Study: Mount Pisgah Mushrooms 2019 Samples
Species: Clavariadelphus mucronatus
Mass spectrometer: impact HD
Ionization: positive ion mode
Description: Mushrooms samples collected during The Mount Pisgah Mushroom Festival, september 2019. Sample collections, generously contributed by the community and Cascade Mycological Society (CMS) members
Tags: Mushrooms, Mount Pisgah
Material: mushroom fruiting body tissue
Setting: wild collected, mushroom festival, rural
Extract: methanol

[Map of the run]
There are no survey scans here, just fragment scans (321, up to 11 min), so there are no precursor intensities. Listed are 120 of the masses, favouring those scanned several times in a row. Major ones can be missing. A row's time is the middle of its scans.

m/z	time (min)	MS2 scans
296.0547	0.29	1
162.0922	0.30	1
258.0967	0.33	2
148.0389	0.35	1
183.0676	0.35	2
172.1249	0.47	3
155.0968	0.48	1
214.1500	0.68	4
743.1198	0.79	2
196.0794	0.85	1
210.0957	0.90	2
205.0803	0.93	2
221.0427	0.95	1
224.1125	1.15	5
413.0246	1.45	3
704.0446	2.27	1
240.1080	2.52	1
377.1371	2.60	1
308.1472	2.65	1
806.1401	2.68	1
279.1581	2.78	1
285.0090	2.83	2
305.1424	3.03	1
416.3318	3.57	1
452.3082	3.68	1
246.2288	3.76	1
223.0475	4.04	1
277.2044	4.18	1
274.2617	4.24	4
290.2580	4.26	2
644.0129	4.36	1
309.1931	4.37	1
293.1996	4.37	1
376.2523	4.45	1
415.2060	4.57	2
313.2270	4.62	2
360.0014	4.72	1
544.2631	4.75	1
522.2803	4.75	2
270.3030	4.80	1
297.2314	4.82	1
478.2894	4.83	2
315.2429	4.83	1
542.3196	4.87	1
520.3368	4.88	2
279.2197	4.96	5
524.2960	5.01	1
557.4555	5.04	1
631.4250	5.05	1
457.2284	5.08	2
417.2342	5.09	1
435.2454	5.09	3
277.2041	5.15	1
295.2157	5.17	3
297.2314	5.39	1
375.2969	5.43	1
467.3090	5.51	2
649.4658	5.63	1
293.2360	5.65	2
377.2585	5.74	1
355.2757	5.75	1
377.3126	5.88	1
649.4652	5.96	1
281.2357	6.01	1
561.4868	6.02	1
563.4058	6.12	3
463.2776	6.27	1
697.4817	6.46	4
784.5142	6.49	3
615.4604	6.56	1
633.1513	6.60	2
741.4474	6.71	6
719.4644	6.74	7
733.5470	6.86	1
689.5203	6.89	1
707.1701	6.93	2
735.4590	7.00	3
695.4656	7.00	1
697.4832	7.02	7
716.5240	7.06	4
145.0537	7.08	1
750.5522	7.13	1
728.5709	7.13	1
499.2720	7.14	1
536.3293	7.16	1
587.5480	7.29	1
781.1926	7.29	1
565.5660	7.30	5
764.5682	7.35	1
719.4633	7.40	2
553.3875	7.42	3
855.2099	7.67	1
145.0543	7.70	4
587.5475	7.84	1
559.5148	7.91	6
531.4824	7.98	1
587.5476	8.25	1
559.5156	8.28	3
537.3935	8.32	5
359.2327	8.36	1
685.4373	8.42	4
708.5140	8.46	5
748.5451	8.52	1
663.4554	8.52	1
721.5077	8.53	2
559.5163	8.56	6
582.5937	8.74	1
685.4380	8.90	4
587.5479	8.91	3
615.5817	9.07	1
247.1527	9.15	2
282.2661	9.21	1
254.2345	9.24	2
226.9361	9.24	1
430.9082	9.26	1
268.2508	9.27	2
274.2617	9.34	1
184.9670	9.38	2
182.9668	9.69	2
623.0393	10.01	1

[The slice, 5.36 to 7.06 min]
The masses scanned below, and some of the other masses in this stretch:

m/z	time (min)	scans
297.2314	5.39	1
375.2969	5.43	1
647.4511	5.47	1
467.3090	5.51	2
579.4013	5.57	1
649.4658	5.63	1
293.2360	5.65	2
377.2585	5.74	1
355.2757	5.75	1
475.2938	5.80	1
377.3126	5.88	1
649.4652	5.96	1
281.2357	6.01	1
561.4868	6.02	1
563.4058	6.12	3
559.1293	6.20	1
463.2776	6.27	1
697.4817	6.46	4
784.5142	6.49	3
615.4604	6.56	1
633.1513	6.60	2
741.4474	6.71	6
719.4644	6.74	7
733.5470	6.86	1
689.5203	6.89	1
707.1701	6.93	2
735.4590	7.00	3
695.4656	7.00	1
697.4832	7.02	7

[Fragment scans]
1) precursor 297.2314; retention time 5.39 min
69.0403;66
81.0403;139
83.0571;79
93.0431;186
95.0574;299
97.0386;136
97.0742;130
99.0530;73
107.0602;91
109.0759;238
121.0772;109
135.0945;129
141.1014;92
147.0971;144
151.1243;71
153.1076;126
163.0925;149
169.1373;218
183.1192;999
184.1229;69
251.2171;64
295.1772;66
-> Small ions: 109.0759 C6H9N2+, 107.0602 C6H7N2+. Formula: undetermined. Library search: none.

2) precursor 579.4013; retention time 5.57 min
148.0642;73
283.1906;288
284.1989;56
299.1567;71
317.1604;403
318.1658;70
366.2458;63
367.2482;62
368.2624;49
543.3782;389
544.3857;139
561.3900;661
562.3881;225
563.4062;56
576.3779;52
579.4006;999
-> Losses from the precursor: H2O to 561.3900, 2 H2O to 543.3782. Formula: undetermined. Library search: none.

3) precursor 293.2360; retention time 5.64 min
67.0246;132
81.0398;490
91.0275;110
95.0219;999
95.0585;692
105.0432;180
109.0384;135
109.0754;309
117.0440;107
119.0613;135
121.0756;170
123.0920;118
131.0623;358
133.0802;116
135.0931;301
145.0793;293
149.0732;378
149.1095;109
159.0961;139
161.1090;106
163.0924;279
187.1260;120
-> Formula: undetermined. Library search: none.

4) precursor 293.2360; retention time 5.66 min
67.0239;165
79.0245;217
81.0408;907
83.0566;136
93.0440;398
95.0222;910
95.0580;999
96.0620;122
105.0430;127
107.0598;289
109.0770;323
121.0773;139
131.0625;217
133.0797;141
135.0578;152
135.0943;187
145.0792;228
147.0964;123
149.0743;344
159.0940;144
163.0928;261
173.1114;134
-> Small ions: 93.0440 C5H5N2+. Formula: undetermined. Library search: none.

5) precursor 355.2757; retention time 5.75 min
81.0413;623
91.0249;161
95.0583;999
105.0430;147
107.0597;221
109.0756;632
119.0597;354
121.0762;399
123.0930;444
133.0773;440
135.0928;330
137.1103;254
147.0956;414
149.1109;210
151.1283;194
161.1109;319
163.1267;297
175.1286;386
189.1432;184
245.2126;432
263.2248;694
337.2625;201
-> Small ions: 121.0762 C7H9N2+, 119.0597 C7H7N2+, 109.0756 C6H9N2+, 107.0597 C6H7N2+. Formula: undetermined. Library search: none.

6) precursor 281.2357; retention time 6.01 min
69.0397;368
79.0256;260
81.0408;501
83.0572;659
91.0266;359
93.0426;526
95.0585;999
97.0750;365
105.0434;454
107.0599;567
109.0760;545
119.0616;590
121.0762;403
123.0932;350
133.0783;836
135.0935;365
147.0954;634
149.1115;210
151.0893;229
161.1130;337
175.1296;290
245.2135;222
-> Losses from the precursor: 2 H2O to 245.2135. Small ions: 121.0762 C7H9N2+. Formula: undetermined. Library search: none.

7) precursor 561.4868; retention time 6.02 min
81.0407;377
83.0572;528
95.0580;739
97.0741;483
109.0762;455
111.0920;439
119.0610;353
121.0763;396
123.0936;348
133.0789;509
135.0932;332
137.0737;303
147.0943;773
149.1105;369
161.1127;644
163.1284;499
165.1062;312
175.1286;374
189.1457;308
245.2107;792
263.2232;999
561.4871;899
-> Small ions: 121.0763 C7H9N2+, 111.0920 C6H11N2+, 109.0762 C6H9N2+. Formula: undetermined. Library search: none.

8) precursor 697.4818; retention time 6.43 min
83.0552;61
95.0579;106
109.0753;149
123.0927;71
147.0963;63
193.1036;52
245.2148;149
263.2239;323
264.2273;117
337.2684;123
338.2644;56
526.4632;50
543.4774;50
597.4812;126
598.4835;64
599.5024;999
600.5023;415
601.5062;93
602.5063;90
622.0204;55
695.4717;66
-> Likely formula C39H69O8P ([M+H]+, ion C39H70O8P+).

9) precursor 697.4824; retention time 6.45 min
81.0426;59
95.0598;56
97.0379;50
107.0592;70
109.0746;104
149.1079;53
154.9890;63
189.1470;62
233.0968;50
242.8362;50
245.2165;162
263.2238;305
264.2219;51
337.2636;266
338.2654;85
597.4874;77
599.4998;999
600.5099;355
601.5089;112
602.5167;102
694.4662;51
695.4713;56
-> Composition C39H70O8P+; not identified further.

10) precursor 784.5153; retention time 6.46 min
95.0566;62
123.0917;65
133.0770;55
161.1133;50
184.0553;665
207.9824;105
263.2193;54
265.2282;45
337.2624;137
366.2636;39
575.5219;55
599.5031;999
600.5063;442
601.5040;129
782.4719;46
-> A weak lead: PS 34:1, C40H76NO10P, [M+Na]+. This ion alone may not settle the call.
Annotated peaks: 601.5040 C35H69O7+ | 575.5219 C34H71O6+

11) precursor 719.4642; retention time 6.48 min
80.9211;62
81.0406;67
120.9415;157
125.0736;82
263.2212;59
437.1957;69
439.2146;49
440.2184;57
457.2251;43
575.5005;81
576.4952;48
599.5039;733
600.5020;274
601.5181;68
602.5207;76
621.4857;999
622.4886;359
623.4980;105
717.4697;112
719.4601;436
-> Best ion formula, uncertain: C39H69NaO8P+.
Annotated peaks: 719.4601 C39H69NaO8P+ precursor | 623.4980 C39H68NaO4+ | 621.4857 C39H66NaO4+ | 599.5039 C37H68NaO4+ | 263.2212 C14H31O4+

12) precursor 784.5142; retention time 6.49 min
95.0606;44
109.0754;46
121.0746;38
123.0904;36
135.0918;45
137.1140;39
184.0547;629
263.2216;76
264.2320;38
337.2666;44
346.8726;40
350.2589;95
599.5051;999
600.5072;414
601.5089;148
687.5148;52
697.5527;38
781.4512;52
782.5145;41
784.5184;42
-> Likely the lipid PS 34:1 (C40H76NO10P, [M+Na]+). This ion alone may not settle the call.
Annotated peaks: 599.5051 C39H67O4+ | 263.2216 C14H31O4+

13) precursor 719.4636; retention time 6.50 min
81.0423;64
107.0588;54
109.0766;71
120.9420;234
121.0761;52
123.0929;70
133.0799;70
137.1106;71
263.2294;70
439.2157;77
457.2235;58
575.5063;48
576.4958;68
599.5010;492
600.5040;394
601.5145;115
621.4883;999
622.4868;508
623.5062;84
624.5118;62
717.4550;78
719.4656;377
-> Best ion formula, uncertain: C39H69NaO8P+.
Annotated peaks: 719.4656 C39H69NaO8P+ precursor | 621.4883 C39H66NaO4+ | 599.5010 C37H68NaO4+ | 575.5063 C37H67O4+

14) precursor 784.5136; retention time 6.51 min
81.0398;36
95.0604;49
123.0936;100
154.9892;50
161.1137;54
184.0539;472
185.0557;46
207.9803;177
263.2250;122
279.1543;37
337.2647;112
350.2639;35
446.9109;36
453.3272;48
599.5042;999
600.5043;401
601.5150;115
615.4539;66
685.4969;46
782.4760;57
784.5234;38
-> Likely the lipid PS 34:1 (C40H76NO10P, [M+Na]+). This ion alone may not settle the call.
Annotated peaks: 601.5150 C37H70NaO4+ | 263.2250 C17H29NO+• | 154.9892 C6H4O3P+

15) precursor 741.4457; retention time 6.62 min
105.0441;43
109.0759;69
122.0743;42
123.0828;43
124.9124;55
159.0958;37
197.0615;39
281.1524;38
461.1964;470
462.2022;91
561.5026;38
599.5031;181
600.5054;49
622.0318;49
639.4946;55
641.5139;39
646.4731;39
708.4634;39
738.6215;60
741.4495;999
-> Small ions: 109.0759 C6H9N2+, 105.0441 C6H5N2+. Formula: undetermined. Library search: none.

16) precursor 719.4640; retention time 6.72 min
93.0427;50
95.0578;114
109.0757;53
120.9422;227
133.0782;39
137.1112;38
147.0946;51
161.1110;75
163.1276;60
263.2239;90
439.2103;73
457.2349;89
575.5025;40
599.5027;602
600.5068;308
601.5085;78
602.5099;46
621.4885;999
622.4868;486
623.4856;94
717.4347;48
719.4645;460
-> Best ion formula, uncertain: C39H69NaO8P+.
Annotated peaks: 719.4645 C39H69NaO8P+ precursor | 621.4885 C39H66NaO4+ | 599.5027 C37H68NaO4+

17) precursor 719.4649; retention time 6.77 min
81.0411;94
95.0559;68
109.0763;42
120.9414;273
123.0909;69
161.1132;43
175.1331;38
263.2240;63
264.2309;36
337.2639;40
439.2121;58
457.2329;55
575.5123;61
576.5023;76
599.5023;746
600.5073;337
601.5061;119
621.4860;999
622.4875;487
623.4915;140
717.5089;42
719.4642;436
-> A weak lead: PA 36:4, C39H69O8P, [M+Na]+.
Annotated peaks: 621.4860 C39H66NaO4+ | 599.5023 C37H68NaO4+

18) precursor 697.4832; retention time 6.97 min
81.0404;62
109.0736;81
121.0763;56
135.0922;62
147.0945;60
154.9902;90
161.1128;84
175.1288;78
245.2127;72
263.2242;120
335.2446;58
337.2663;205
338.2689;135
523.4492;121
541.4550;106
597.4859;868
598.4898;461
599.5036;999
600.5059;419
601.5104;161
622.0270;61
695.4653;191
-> Likely formula C39H69O8P ([M+H]+, ion C39H70O8P+). Likely class: Glycerophospholipids.
Annotated peaks: 599.5036 C39H67O4+ | 597.4859 C39H65O4+ | 154.9902 C6H4O3P+

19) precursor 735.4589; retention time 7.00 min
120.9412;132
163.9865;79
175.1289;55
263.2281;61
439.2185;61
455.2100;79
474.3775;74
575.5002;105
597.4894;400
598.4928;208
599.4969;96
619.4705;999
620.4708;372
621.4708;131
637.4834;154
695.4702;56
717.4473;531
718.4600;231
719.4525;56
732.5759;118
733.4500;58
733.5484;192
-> Best ion formula, uncertain: C39H69NaO9P+. A better scan would help confirm this.

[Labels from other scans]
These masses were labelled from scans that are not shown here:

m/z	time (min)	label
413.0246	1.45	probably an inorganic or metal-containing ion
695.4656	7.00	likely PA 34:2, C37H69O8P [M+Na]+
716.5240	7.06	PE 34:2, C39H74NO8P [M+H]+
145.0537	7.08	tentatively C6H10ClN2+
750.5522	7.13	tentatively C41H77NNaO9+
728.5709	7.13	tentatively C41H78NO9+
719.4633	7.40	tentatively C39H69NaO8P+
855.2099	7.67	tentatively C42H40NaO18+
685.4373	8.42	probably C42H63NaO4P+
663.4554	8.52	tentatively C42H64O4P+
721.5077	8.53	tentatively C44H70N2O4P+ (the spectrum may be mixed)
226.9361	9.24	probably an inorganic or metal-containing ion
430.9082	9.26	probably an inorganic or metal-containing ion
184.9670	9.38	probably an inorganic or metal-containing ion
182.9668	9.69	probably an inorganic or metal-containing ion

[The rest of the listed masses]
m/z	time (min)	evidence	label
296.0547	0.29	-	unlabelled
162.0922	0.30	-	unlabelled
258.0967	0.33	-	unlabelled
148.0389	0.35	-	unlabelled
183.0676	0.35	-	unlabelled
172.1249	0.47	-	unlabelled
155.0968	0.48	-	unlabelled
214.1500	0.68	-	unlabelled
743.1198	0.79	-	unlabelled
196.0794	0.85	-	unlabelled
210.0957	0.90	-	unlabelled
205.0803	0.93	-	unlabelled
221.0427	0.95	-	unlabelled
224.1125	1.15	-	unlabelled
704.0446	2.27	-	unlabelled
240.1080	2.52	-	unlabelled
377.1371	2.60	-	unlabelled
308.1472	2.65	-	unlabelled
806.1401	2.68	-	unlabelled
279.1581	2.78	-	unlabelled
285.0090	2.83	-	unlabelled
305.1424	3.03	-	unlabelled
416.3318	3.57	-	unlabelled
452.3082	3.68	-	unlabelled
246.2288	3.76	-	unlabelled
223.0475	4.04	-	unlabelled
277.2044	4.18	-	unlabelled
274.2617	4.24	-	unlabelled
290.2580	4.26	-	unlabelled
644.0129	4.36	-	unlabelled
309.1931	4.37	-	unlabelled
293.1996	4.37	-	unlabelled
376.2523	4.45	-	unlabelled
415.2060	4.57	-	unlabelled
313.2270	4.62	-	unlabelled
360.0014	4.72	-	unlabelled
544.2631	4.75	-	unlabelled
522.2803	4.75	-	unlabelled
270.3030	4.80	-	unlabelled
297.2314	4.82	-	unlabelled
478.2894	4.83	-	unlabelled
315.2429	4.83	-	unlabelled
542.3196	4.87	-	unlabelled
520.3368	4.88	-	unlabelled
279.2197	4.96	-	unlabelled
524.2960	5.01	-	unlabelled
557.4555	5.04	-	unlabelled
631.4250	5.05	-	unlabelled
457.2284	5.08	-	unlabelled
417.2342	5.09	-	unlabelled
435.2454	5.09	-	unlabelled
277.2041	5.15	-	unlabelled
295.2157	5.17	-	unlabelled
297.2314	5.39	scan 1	unlabelled
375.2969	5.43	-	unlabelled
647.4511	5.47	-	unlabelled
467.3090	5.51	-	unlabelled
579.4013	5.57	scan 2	unlabelled
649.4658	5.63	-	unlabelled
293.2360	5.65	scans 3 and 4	unlabelled
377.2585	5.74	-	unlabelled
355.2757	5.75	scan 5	unlabelled
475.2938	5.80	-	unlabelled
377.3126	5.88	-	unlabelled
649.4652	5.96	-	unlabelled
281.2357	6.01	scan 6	unlabelled
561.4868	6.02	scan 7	unlabelled
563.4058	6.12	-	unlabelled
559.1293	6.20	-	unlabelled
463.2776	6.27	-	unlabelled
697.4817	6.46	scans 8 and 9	probably C39H69O8P [M+H]+
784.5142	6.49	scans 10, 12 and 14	likely PS 34:1, C40H76NO10P [M+Na]+
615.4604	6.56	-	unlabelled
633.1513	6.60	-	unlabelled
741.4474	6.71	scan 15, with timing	probably [M+2Na-H]+ of the molecule that gives 719.4644 (tentatively PA 36:4)
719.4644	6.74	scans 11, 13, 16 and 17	tentatively PA 36:4, C39H69O8P [M+Na]+
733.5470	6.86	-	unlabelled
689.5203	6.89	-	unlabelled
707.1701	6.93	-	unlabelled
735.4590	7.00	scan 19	tentatively C39H69NaO9P+
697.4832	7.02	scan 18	probably C39H69O8P [M+H]+
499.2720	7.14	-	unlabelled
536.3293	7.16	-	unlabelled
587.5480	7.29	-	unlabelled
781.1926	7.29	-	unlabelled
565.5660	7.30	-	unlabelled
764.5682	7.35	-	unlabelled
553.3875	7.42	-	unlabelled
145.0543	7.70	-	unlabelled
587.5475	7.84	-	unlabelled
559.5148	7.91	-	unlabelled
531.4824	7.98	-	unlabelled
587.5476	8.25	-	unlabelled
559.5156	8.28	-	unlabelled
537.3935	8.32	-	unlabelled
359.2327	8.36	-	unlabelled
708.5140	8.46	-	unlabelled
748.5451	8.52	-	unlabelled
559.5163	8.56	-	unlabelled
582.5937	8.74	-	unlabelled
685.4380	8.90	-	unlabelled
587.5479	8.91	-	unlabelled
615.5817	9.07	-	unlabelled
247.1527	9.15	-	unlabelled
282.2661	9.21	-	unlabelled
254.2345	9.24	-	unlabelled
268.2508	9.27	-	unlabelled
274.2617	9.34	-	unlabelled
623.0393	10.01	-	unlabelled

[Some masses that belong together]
- At 6.74 min, 2 masses probably come from one molecule, tentatively PA 36:4 (C39H69O8P): 719.4644 [M+Na]+ and 741.4474 [M+2Na-H]+.